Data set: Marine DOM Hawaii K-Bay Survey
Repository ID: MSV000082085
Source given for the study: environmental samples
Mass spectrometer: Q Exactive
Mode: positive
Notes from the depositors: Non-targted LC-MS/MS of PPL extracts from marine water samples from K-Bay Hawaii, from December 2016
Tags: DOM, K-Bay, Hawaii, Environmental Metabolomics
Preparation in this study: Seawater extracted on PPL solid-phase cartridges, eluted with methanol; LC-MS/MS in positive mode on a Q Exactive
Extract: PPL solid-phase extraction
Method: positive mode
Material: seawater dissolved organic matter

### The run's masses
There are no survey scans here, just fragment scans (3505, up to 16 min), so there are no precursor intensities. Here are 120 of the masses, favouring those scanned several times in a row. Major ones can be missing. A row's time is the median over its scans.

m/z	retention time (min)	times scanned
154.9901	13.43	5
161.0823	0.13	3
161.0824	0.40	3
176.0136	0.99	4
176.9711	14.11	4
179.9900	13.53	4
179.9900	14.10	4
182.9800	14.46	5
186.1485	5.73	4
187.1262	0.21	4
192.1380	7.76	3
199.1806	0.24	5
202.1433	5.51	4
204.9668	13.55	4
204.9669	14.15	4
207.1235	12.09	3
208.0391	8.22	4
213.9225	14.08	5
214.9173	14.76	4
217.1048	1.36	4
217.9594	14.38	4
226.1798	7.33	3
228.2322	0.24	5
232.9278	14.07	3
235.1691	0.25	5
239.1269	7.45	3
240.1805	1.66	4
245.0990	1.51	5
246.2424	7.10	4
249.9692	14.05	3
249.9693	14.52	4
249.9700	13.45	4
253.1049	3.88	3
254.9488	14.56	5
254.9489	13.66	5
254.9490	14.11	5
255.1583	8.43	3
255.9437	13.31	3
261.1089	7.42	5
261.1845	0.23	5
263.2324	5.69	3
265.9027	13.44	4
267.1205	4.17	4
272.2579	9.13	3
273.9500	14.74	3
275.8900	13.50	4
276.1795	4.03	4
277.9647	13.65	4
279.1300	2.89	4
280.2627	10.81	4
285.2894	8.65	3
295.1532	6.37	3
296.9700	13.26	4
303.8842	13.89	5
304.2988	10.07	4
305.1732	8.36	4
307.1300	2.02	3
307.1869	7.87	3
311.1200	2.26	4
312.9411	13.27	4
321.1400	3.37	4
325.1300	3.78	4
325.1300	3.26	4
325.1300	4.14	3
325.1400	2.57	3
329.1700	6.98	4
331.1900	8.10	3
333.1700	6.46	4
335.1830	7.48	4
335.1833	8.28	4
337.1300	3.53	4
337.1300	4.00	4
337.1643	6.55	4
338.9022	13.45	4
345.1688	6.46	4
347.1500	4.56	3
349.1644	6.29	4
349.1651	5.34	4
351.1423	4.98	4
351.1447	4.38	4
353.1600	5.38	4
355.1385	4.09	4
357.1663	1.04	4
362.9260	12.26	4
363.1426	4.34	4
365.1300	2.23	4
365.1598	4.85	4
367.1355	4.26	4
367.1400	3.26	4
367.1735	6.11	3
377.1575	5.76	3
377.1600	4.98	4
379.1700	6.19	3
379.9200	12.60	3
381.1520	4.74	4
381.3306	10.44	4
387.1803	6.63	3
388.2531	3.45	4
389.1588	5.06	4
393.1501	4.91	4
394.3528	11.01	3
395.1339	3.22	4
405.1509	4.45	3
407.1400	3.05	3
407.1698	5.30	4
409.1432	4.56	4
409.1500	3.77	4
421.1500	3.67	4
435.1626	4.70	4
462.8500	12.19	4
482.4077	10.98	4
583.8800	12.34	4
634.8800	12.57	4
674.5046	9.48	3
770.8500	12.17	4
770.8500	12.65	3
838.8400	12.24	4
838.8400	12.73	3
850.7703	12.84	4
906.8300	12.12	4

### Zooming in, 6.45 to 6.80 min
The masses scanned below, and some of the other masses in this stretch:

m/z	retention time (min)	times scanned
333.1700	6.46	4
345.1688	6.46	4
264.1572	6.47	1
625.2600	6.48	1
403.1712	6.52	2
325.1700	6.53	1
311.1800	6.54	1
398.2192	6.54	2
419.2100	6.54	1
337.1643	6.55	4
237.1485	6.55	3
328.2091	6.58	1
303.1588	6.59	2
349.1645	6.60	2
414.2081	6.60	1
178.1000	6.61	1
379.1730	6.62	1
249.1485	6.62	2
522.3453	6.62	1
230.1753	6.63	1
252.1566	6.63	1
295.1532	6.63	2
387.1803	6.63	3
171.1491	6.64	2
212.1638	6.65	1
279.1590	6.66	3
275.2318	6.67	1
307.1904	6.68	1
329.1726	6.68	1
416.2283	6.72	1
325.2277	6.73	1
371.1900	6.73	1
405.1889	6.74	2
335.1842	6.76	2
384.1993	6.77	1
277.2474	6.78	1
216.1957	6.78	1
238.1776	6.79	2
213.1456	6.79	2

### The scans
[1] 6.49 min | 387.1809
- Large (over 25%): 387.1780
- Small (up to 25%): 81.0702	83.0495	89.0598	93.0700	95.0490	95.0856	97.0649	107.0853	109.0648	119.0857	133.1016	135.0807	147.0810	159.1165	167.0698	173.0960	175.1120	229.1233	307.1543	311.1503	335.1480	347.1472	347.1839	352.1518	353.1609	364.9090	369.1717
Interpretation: Tentative composition C22H27O6+. (p = 0.84).
Peak assignments: 387.1780 = C22H27O6+ precursor; 369.1717 = C22H25O5+ (loss of H2O); 347.1472 = C19H23O6+ (loss of C3H4); 335.1480 = C18H23O6+ (loss of C4H4); 311.1503 = C16H23O6+ (loss of C6H4); 307.1543 = C17H23O5+ (loss of C5H4O); 229.1233 = C15H17O2+ (loss of C7H10O4); 175.1120 = C12H15O+; 173.0960 = C12H13O+; 167.0698 = C9H11O3+; 159.1165 = C12H15+; 147.0810 = C10H11O+; 135.0807 = C9H11O+; 133.1016 = C10H13+; 119.0857 = C9H11+; 109.0648 = C7H9O+; 107.0853 = C8H11+; 97.0649 = C6H9O+; 95.0856 = C7H11+; 95.0490 = C6H7O+; 93.0700 = C7H9+; 83.0495 = C5H7O+; 81.0702 = C6H9+

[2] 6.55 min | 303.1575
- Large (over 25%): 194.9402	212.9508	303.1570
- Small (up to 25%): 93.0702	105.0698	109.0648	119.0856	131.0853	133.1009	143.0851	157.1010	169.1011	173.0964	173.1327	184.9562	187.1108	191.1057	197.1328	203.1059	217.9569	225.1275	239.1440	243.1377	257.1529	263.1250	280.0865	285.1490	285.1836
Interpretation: Tentative composition C18H23O4+. This scan alone may not settle the call. (p = 0.89).
Peak assignments: 303.1570 = C18H23O4+ precursor; 285.1490 = C18H21O3+ (loss of H2O); 257.1529 = C17H21O2+ (loss of CH2O2); 243.1377 = C16H19O2+ (loss of C2H4O2); 239.1440 = C17H19O+ (loss of CH2O2 + H2O); 225.1275 = C16H17O+ (loss of C2H6O3); 203.1059 = C13H15O2+ (loss of C5H8O2); 197.1328 = C15H17+ (loss of C3H6O4); 191.1057 = C12H15O2+ (loss of C6H8O2); 187.1108 = C13H15O+ (loss of C5H8O3); 173.1327 = C13H17+ (loss of C5H6O4); 173.0964 = C12H13O+ (loss of C6H10O3); 169.1011 = C13H13+ (loss of C5H10O4); 157.1010 = C12H13+ (loss of C6H10O4); 143.0851 = C11H11+ (loss of C7H12O4); 133.1009 = C10H13+ (loss of C8H10O4); 131.0853 = C10H11+ (loss of C8H12O4); 119.0856 = C9H11+ (loss of C9H12O4); 109.0648 = C7H9O+ (loss of C11H14O3); 105.0698 = C8H9+ (loss of C10H14O4); 93.0702 = C7H9+

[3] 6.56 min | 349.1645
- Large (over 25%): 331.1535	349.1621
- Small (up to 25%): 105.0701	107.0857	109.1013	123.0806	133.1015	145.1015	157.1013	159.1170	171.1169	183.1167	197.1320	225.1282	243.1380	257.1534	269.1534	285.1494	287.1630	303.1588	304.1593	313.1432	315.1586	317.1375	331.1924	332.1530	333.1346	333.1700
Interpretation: C19H25O6+; most likely C19H24O6 as [M+H]+. No structure assigned. (p = 0.84).
Peak assignments: 349.1621 = C19H25O6+ precursor; 333.1346 = C18H21O6+ (loss of CH4); 331.1535 = C19H23O5+ (loss of H2O); 317.1375 = C18H21O5+ (loss of CH4O); 313.1432 = C19H21O4+ (loss of 2 H2O); 303.1588 = C18H23O4+ (loss of CH2O2); 287.1630 = C18H23O3+ (loss of CH2O3); 285.1494 = C18H21O3+ (loss of CH2O2 + H2O); 269.1534 = C18H21O2+ (loss of CH4O4); 257.1534 = C17H21O2+ (loss of C2H4O4); 243.1380 = C16H19O2+ (loss of C3H6O4); 225.1282 = C16H17O+ (loss of C3H8O5); 197.1320 = C15H17+ (loss of C4H8O6); 183.1167 = C14H15+ (loss of C5H10O6); 171.1169 = C13H15+ (loss of C6H10O6); 159.1170 = C12H15+ (loss of C7H10O6); 157.1013 = C12H13+ (loss of C7H12O6); 145.1015 = C11H13+; 133.1015 = C10H13+; 123.0806 = C8H11O+; 109.1013 = C8H13+; 107.0857 = C8H11+; 105.0701 = C8H9+

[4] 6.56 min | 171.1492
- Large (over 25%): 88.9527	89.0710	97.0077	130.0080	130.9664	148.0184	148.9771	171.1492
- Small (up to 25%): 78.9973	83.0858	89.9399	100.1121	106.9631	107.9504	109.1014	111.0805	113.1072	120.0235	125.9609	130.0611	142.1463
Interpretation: C9H19N2O+; most likely C9H18N2O as [M+H]+. No structure assigned. Much of the strong signal is not assigned to this ion.

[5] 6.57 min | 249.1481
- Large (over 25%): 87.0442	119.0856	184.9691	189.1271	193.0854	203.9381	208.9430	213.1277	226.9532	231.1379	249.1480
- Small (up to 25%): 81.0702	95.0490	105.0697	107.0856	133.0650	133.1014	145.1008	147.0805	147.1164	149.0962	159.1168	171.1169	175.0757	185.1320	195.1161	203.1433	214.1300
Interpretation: C15H21O3+; most likely C15H20O3 as [M+H]+. No structure assigned. (p = 0.94).
Peak assignments: 249.1480 = C15H21O3+ precursor; 231.1379 = C15H19O2+ (loss of H2O); 213.1277 = C15H17O+ (loss of 2 H2O); 203.1433 = C14H19O+ (loss of CH2O2); 195.1161 = C15H15+ (loss of 3 H2O); 193.0854 = C11H13O3+ (loss of C4H8); 189.1271 = C13H17O+ (loss of C2H4O2); 185.1320 = C14H17+ (loss of CH2O2 + H2O); 175.0757 = C11H11O2+ (loss of C4H10O); 171.1169 = C13H15+ (loss of C2H6O3); 159.1168 = C12H15+ (loss of C3H6O3); 149.0962 = C10H13O+ (loss of C5H8O2); 147.1164 = C11H15+ (loss of C4H6O3); 147.0805 = C10H11O+ (loss of C5H10O2); 145.1008 = C11H13+ (loss of C4H8O3); 133.1014 = C10H13+ (loss of C5H8O3); 133.0650 = C9H9O+ (loss of C6H12O2); 119.0856 = C9H11+ (loss of C6H10O3); 107.0856 = C8H11+ (loss of C7H10O3); 105.0697 = C8H9+ (loss of C7H12O3); 95.0490 = C6H7O+ (loss of C9H14O2); 87.0442 = C4H7O2+ (loss of C11H14O); 81.0702 = C6H9+ (loss of C9H12O3)

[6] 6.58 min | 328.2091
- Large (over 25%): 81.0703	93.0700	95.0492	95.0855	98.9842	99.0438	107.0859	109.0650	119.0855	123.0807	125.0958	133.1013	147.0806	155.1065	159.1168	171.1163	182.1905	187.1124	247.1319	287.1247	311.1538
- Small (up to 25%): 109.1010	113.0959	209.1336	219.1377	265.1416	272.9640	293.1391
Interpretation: Tentative composition C17H30NO5+. This scan alone may not settle the call. (p = 0.68).
Peak assignments: 265.1416 = C15H21O4+; 247.1319 = C15H19O3+; 219.1377 = C14H19O2+; 209.1336 = C16H17+; 182.1905 = C12H24N+ (loss of C5H6O5); 171.1163 = C13H15+; 159.1168 = C12H15+; 155.1065 = C9H15O2+ (loss of C8H15NO3); 147.0806 = C10H11O+; 133.1013 = C10H13+ (loss of C7H17NO5); 125.0958 = C8H13O+; 123.0807 = C8H11O+; 119.0855 = C9H11+; 113.0959 = C7H13O+; 109.1010 = C8H13+; 109.0650 = C7H9O+; 107.0859 = C8H11+; 99.0438 = C5H7O2+; 95.0855 = C7H11+; 95.0492 = C6H7O+; 93.0700 = C7H9+; 81.0703 = C6H9+

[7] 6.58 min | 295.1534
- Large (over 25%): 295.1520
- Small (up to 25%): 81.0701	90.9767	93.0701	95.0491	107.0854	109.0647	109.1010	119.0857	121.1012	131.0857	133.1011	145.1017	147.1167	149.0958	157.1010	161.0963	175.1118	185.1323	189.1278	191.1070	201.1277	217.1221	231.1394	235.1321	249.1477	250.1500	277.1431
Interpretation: C16H23O5+; most likely C16H22O5 as [M+H]+. No structure assigned. (p = 0.84).
Peak assignments: 295.1520 = C16H23O5+ precursor; 277.1431 = C16H21O4+ (loss of H2O); 249.1477 = C15H21O3+ (loss of CH2O2); 235.1321 = C14H19O3+ (loss of C2H4O2); 231.1394 = C15H19O2+ (loss of CH2O2 + H2O); 217.1221 = C14H17O2+ (loss of C2H6O3); 201.1277 = C14H17O+ (loss of C2H6O4); 191.1070 = C12H15O2+ (loss of C4H8O3); 189.1278 = C13H17O+ (loss of C3H6O4); 185.1323 = C14H17+ (loss of C2H6O5); 175.1118 = C12H15O+ (loss of C4H8O4); 161.0963 = C11H13O+ (loss of C5H10O4); 157.1010 = C12H13+ (loss of C4H10O5); 149.0958 = C10H13O+ (loss of C6H10O4); 147.1167 = C11H15+ (loss of C5H8O5); 145.1017 = C11H13+ (loss of C5H10O5); 133.1011 = C10H13+ (loss of C6H10O5); 131.0857 = C10H11+ (loss of C6H12O5); 121.1012 = C9H13+ (loss of C7H10O5); 119.0857 = C9H11+ (loss of C7H12O5); 109.1010 = C8H13+ (loss of C8H10O5); 109.0647 = C7H9O+ (loss of C9H14O4); 107.0854 = C8H11+ (loss of C8H12O5); 95.0491 = C6H7O+; 93.0701 = C7H9+; 81.0701 = C6H9+

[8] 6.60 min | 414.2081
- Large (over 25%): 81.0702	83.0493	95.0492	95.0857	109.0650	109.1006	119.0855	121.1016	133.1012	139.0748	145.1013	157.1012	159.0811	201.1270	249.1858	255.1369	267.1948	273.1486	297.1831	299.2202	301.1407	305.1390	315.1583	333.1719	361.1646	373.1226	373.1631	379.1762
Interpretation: By mass alone: 157.1012 C12H13+, 145.1013 C11H13+, 133.1012 C10H13+, 121.1016 C9H13+, 119.0855 C9H11+, 109.1006 C8H13+, 95.0857 C7H11+, 81.0702 C6H9+.

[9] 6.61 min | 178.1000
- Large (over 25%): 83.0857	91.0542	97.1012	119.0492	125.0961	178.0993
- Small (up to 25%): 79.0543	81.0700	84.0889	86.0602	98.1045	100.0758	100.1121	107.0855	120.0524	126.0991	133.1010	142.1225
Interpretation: Tentatively 8-chlorooctanamide, NC(=O)CCCCCCCCl (C8H16ClNO, [M+H]+). (p = 0.52).
Peak assignments: 178.0993 = C8H17ClNO+ precursor; 142.1225 = C8H16NO+ (loss of HCl); 100.1121 = C6H14N+ (loss of C2H3ClO); 100.0758 = C5H10NO+ (loss of C3H7Cl); 97.1012 = C7H13+ (loss of CH4ClNO); 86.0602 = C4H8NO+ (loss of C4H9Cl); 83.0857 = C6H11+ (loss of C2H6ClNO); 81.0700 = C6H9+
Candidates for C8H16ClNO [M+H]+, with the chance of each: 8-chlorooctanamide, NC(=O)CCCCCCCCl, p=0.52; something else, p=0.48

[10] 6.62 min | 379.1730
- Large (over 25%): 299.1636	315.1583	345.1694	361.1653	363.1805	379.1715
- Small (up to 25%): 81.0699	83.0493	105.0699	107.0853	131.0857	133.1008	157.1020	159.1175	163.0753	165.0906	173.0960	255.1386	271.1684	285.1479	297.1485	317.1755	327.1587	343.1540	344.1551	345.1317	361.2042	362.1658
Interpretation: Probably not a sample metabolite as such: calcium adduct ion, CaC15H33NO5S+. (p = 0.52)

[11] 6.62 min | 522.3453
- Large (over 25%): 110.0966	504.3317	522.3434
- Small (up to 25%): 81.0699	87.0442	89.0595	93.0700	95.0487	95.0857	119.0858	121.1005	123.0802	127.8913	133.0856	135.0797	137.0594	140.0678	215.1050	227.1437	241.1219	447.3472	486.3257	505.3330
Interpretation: Tentative composition C29H48NO7+. This scan alone may not settle the call. (p = 0.72).
Peak assignments: 522.3434 = C29H48NO7+ precursor; 504.3317 = C29H46NO6+ (loss of H2O); 447.3472 = C28H47O4+ (loss of CHNO3); 241.1219 = C16H17O2+; 227.1437 = C16H19O+; 137.0594 = C8H9O2+; 135.0797 = C9H11O+; 123.0802 = C8H11O+; 121.1005 = C9H13+; 119.0858 = C9H11+; 110.0966 = C7H12N+; 95.0857 = C7H11+; 95.0487 = C6H7O+; 93.0700 = C7H9+; 87.0442 = C4H7O2+; 81.0699 = C6H9+

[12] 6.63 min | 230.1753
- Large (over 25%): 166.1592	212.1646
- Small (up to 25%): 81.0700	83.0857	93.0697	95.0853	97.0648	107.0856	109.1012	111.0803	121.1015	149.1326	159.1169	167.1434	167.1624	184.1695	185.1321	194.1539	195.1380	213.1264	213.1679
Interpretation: C12H24NO3+; most likely C12H23NO3 as [M+H]+. No structure assigned. (p = 0.97). Class: Fatty Acyls.
Peak assignments: 212.1646 = C12H22NO2+ (loss of H2O); 195.1380 = C12H19O2+ (loss of H2O + NH3); 194.1539 = C12H20NO+ (loss of 2 H2O); 184.1695 = C11H22NO+ (loss of CH2O2); 167.1434 = C11H19O+ (loss of CH5NO2); 166.1592 = C11H20N+ (loss of CH2O2 + H2O); 159.1169 = C12H15+; 149.1326 = C11H17+; 121.1015 = C9H13+; 111.0803 = C7H11O+ (loss of C5H13NO2); 109.1012 = C8H13+ (loss of C4H11NO3); 107.0856 = C8H11+; 97.0648 = C6H9O+ (loss of C6H15NO2); 95.0853 = C7H11+ (loss of C5H13NO3); 93.0697 = C7H9+; 83.0857 = C6H11+ (loss of C6H13NO3); 81.0700 = C6H9+ (loss of C6H15NO3)
Candidates for C12H23NO3 [M+H]+, with the chance of each: 12-amino-12-oxododecanoic acid, NC(=O)CCCCCCCCCCC(=O)O (in silico), p=0.21; something else, p=0.79

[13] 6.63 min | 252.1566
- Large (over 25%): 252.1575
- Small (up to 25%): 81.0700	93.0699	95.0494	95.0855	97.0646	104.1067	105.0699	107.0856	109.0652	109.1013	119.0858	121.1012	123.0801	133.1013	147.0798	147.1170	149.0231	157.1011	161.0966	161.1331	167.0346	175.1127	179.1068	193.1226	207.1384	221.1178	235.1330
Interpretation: Appears at about the same time as scan 12, and the two masses fit one molecule, C12H23NO3, as [M+H]+ there and [M+Na]+ here. That would make the ion C12H23NNaO3+.
Peak assignments: 252.1575 = C12H23NNaO3+ precursor; 193.1226 = C12H17O2+; 179.1068 = C11H15O2+; 175.1127 = C12H15O+; 161.1331 = C12H17+; 161.0966 = C11H13O+; 157.1011 = C12H13+; 147.1170 = C11H15+; 147.0798 = C10H11O+; 133.1013 = C10H13+; 123.0801 = C8H11O+; 121.1012 = C9H13+; 119.0858 = C9H11+; 109.1013 = C8H13+ (loss of C4H10NNaO3); 109.0652 = C7H9O+; 107.0856 = C8H11+; 105.0699 = C8H9+; 104.1067 = C5H14NO+ (loss of C7H9NaO2); 97.0646 = C6H9O+ (loss of C6H14NNaO2); 95.0855 = C7H11+ (loss of C5H12NNaO3); 95.0494 = C6H7O+; 93.0699 = C7H9+; 81.0700 = C6H9+ (loss of C6H14NNaO3)

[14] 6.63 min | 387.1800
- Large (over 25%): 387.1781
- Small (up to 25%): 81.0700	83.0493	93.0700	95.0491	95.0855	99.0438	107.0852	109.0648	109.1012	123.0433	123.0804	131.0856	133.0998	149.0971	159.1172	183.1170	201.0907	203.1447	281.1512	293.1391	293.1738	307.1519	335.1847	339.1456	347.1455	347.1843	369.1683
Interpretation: Tentative composition C22H27O6+. (p = 0.84).
Peak assignments: 387.1781 = C22H27O6+ precursor; 369.1683 = C22H25O5+ (loss of H2O); 307.1519 = C17H23O5+ (loss of C5H4O); 293.1391 = C16H21O5+ (loss of C6H6O); 201.0907 = C13H13O2+ (loss of C9H14O4); 183.1170 = C14H15+; 159.1172 = C12H15+; 149.0971 = C10H13O+; 131.0856 = C10H11+; 123.0804 = C8H11O+; 123.0433 = C7H7O2+; 109.1012 = C8H13+; 109.0648 = C7H9O+; 107.0852 = C8H11+; 99.0438 = C5H7O2+; 95.0855 = C7H11+; 95.0491 = C6H7O+; 93.0700 = C7H9+; 83.0493 = C5H7O+; 81.0700 = C6H9+

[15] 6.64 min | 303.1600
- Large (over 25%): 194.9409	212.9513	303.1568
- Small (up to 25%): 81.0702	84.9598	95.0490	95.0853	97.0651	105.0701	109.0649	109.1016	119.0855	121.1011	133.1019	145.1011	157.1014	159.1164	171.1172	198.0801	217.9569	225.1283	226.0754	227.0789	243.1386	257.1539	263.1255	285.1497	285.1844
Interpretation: The ion is C18H23O4+. This scan alone may not settle the call. (p = 0.97).
Peak assignments: 303.1568 = C18H23O4+ precursor; 285.1497 = C18H21O3+ (loss of H2O); 257.1539 = C17H21O2+ (loss of CH2O2); 243.1386 = C16H19O2+ (loss of C2H4O2); 225.1283 = C16H17O+ (loss of C2H6O3); 171.1172 = C13H15+ (loss of C5H8O4); 159.1164 = C12H15+ (loss of C6H8O4); 157.1014 = C12H13+ (loss of C6H10O4); 145.1011 = C11H13+ (loss of C7H10O4); 133.1019 = C10H13+ (loss of C8H10O4); 121.1011 = C9H13+ (loss of C9H10O4); 119.0855 = C9H11+ (loss of C9H12O4); 109.1016 = C8H13+ (loss of C10H10O4); 109.0649 = C7H9O+ (loss of C11H14O3); 105.0701 = C8H9+ (loss of C10H14O4); 97.0651 = C6H9O+; 95.0853 = C7H11+; 95.0490 = C6H7O+; 81.0702 = C6H9+

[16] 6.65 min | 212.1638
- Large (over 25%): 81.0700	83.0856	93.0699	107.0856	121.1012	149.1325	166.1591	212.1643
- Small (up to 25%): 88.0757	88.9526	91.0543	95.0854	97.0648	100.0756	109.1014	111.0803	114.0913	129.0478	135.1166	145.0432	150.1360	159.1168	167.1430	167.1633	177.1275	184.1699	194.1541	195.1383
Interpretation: Comes out with scan 12, and together they fit one molecule, C12H23NO3, as [M+H]+ there and [M+H-H2O]+ here. That would make the ion C12H22NO2+.
Peak assignments: 212.1643 = C12H22NO2+ precursor; 195.1383 = C12H19O2+ (loss of NH3); 194.1541 = C12H20NO+ (loss of H2O); 184.1699 = C11H22NO+ (loss of CO); 177.1275 = C12H17O+ (loss of H2O + NH3); 167.1430 = C11H19O+ (loss of CH3NO); 166.1591 = C11H20N+ (loss of CH2O2); 159.1168 = C12H15+ (loss of 2 H2O + NH3); 149.1325 = C11H17+ (loss of CH5NO2); 135.1166 = C10H15+ (loss of C2H7NO2); 121.1012 = C9H13+ (loss of C3H9NO2); 114.0913 = C6H12NO+ (loss of C6H10O); 111.0803 = C7H11O+ (loss of C5H11NO); 109.1014 = C8H13+ (loss of C4H9NO2); 107.0856 = C8H11+ (loss of C4H11NO2); 100.0756 = C5H10NO+ (loss of C7H12O); 97.0648 = C6H9O+ (loss of C6H13NO); 95.0854 = C7H11+ (loss of C5H11NO2); 93.0699 = C7H9+ (loss of C5H13NO2); 91.0543 = C7H7+; 88.0757 = C4H10NO+ (loss of C8H12O); 83.0856 = C6H11+ (loss of C6H11NO2); 81.0700 = C6H9+ (loss of C6H13NO2)

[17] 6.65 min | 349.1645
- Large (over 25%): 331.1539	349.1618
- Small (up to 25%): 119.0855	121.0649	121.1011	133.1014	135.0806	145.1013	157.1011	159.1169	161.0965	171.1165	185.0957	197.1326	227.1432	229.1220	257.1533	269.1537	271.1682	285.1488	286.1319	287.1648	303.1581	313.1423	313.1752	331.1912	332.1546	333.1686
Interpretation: C19H25O6+; most likely C19H24O6 as [M+H]+. No structure assigned. (p = 0.72).
Peak assignments: 349.1618 = C19H25O6+ precursor; 331.1539 = C19H23O5+ (loss of H2O); 313.1423 = C19H21O4+ (loss of 2 H2O); 303.1581 = C18H23O4+ (loss of CH2O2); 287.1648 = C18H23O3+ (loss of CH2O3); 285.1488 = C18H21O3+ (loss of CH2O2 + H2O); 271.1682 = C18H23O2+ (loss of CH2O4); 269.1537 = C18H21O2+ (loss of CH4O4); 257.1533 = C17H21O2+ (loss of C2H4O4); 229.1220 = C15H17O2+ (loss of C4H8O4); 227.1432 = C16H19O+ (loss of C3H6O5); 197.1326 = C15H17+ (loss of C4H8O6); 185.0957 = C13H13O+ (loss of C6H12O5); 171.1165 = C13H15+ (loss of C6H10O6); 161.0965 = C11H13O+ (loss of C8H12O5); 159.1169 = C12H15+ (loss of C7H10O6); 157.1011 = C12H13+ (loss of C7H12O6); 145.1013 = C11H13+; 135.0806 = C9H11O+; 133.1014 = C10H13+; 121.1011 = C9H13+; 121.0649 = C8H9O+; 119.0855 = C9H11+
Candidates for C19H24O6 [M+H]+, with the chance of each: CC(CO)C1OC(=O)C=C2C3(C)CCCC4(C)C(=O)OC(C43)C3OC213, p=0.07; Eurycomalactone, CC1=CC(=O)C(O)C2(C)C1CC(=O)C1(C)C3C(=O)OC(C3C)C(O)C12, p=0.07; Abyssomicin I, CC1CCC(=O)C2=C3OC4(C)C(C)CC3(OC2=O)C(C=CC1O)C4O, p=0.06; Abybetaomicin D, CC1CC(C)C(O)=C2C(=O)OC34CC(C)C5OC23C(CC4C5O)C1=O, p=0.04; CC(C)C1OC(=O)C=C2C3(C)CCC(O)C4(C)C(=O)OC(C34)C3OC213, p=0.03; something else, p=0.73

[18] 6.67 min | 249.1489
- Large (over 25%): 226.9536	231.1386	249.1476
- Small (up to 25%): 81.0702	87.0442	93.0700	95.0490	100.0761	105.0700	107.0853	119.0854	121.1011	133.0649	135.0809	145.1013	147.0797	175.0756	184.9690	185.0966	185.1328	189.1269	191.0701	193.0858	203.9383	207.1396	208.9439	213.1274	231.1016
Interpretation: C15H21O3+; most likely C15H20O3 as [M+H]+. No structure assigned. (p = 0.94).
Peak assignments: 249.1476 = C15H21O3+ precursor; 231.1386 = C15H19O2+ (loss of H2O); 213.1274 = C15H17O+ (loss of 2 H2O); 193.0858 = C11H13O3+ (loss of C4H8); 191.0701 = C11H11O3+ (loss of C4H10); 189.1269 = C13H17O+ (loss of C2H4O2); 185.1328 = C14H17+ (loss of CH2O2 + H2O); 185.0966 = C13H13O+; 175.0756 = C11H11O2+ (loss of C4H10O); 147.0797 = C10H11O+ (loss of C5H10O2); 145.1013 = C11H13+ (loss of C4H8O3); 135.0809 = C9H11O+ (loss of C6H10O2); 133.0649 = C9H9O+ (loss of C6H12O2); 121.1011 = C9H13+ (loss of C6H8O3); 119.0854 = C9H11+ (loss of C6H10O3); 107.0853 = C8H11+ (loss of C7H10O3); 105.0700 = C8H9+ (loss of C7H12O3); 95.0490 = C6H7O+ (loss of C9H14O2); 93.0700 = C7H9+ (loss of C8H12O3); 87.0442 = C4H7O2+ (loss of C11H14O); 81.0702 = C6H9+ (loss of C9H12O3)

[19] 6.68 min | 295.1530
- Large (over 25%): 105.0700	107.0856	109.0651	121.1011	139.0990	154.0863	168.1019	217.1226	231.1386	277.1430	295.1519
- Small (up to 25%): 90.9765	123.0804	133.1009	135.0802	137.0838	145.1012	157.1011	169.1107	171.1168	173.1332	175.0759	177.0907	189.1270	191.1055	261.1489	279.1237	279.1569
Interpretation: C16H23O5+; most likely C16H22O5 as [M+H]+. No structure assigned. (p = 0.84).
Peak assignments: 295.1519 = C16H23O5+ precursor; 279.1237 = C15H19O5+ (loss of CH4); 277.1430 = C16H21O4+ (loss of H2O); 231.1386 = C15H19O2+ (loss of CH2O2 + H2O); 217.1226 = C14H17O2+ (loss of C2H6O3); 191.1055 = C12H15O2+ (loss of C4H8O3); 189.1270 = C13H17O+ (loss of C3H6O4); 177.0907 = C11H13O2+ (loss of C5H10O3); 175.0759 = C11H11O2+ (loss of C5H12O3); 173.1332 = C13H17+ (loss of C3H6O5); 171.1168 = C13H15+ (loss of C3H8O5); 157.1011 = C12H13+ (loss of C4H10O5); 145.1012 = C11H13+ (loss of C5H10O5); 135.0802 = C9H11O+ (loss of C7H12O4); 133.1009 = C10H13+ (loss of C6H10O5); 123.0804 = C8H11O+ (loss of C8H12O4); 121.1011 = C9H13+ (loss of C7H10O5); 109.0651 = C7H9O+ (loss of C9H14O4); 107.0856 = C8H11+ (loss of C8H12O5); 105.0700 = C8H9+ (loss of C8H14O5)

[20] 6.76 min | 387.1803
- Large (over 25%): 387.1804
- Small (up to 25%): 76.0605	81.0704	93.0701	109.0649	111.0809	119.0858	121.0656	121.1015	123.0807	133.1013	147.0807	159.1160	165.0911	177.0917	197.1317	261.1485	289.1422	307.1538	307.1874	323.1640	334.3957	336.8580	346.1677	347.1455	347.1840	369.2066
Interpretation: Tentative composition C22H27O6+. (p = 0.83).
Peak assignments: 387.1804 = C22H27O6+ precursor; 323.1640 = C21H23O3+ (loss of CH2O2 + H2O); 307.1538 = C17H23O5+ (loss of C5H4O); 289.1422 = C17H21O4+ (loss of C5H6O2); 261.1485 = C16H21O3+ (loss of C6H6O3); 197.1317 = C15H17+ (loss of C7H10O6); 177.0917 = C11H13O2+; 165.0911 = C10H13O2+; 159.1160 = C12H15+; 147.0807 = C10H11O+; 133.1013 = C10H13+; 123.0807 = C8H11O+; 121.1015 = C9H13+; 121.0656 = C8H9O+; 119.0858 = C9H11+; 111.0809 = C7H11O+; 109.0649 = C7H9O+; 93.0701 = C7H9+; 81.0704 = C6H9+

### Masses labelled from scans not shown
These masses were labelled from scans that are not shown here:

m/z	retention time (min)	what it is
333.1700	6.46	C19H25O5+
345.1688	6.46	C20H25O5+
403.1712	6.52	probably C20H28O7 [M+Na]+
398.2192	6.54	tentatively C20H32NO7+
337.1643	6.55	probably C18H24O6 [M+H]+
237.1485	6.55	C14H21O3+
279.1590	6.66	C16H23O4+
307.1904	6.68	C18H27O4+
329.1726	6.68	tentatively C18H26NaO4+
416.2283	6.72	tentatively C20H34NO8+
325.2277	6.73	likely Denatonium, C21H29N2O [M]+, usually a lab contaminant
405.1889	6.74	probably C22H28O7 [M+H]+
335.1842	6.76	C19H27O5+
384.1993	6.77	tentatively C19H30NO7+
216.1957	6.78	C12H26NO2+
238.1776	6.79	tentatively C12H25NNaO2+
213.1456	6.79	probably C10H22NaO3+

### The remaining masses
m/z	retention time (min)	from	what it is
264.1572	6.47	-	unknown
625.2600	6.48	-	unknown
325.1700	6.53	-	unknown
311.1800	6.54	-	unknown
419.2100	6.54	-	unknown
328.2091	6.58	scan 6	tentatively C17H30NO5+
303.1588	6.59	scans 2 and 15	tentatively C18H23O4+
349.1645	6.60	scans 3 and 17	probably C19H24O6 [M+H]+
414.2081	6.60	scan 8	unknown
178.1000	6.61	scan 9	tentatively 8-chlorooctanamide, C8H16ClNO [M+H]+
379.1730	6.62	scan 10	probably a calcium adduct ion
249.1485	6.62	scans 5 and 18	probably C15H20O3 [M+H]+
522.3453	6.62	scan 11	tentatively C29H48NO7+
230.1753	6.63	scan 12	probably C12H23NO3 [M+H]+
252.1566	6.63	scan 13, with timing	probably [M+Na]+ of the molecule that gives 230.1753 (C12H23NO3)
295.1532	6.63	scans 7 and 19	probably C16H22O5 [M+H]+
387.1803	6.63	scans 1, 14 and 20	tentatively C22H27O6+
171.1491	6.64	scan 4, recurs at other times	probably C9H18N2O [M+H]+ (the spectrum may be mixed) (perhaps background, or a peak's tail)
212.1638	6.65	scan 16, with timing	probably [M+H-H2O]+ of the molecule that gives 230.1753 (C12H23NO3)
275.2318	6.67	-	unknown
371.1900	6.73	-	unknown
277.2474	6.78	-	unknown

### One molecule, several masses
- At 6.63 min, 3 masses probably come from one molecule, C12H23NO3: 230.1753 [M+H]+, 252.1566 [M+Na]+ and 212.1638 [M+H-H2O]+.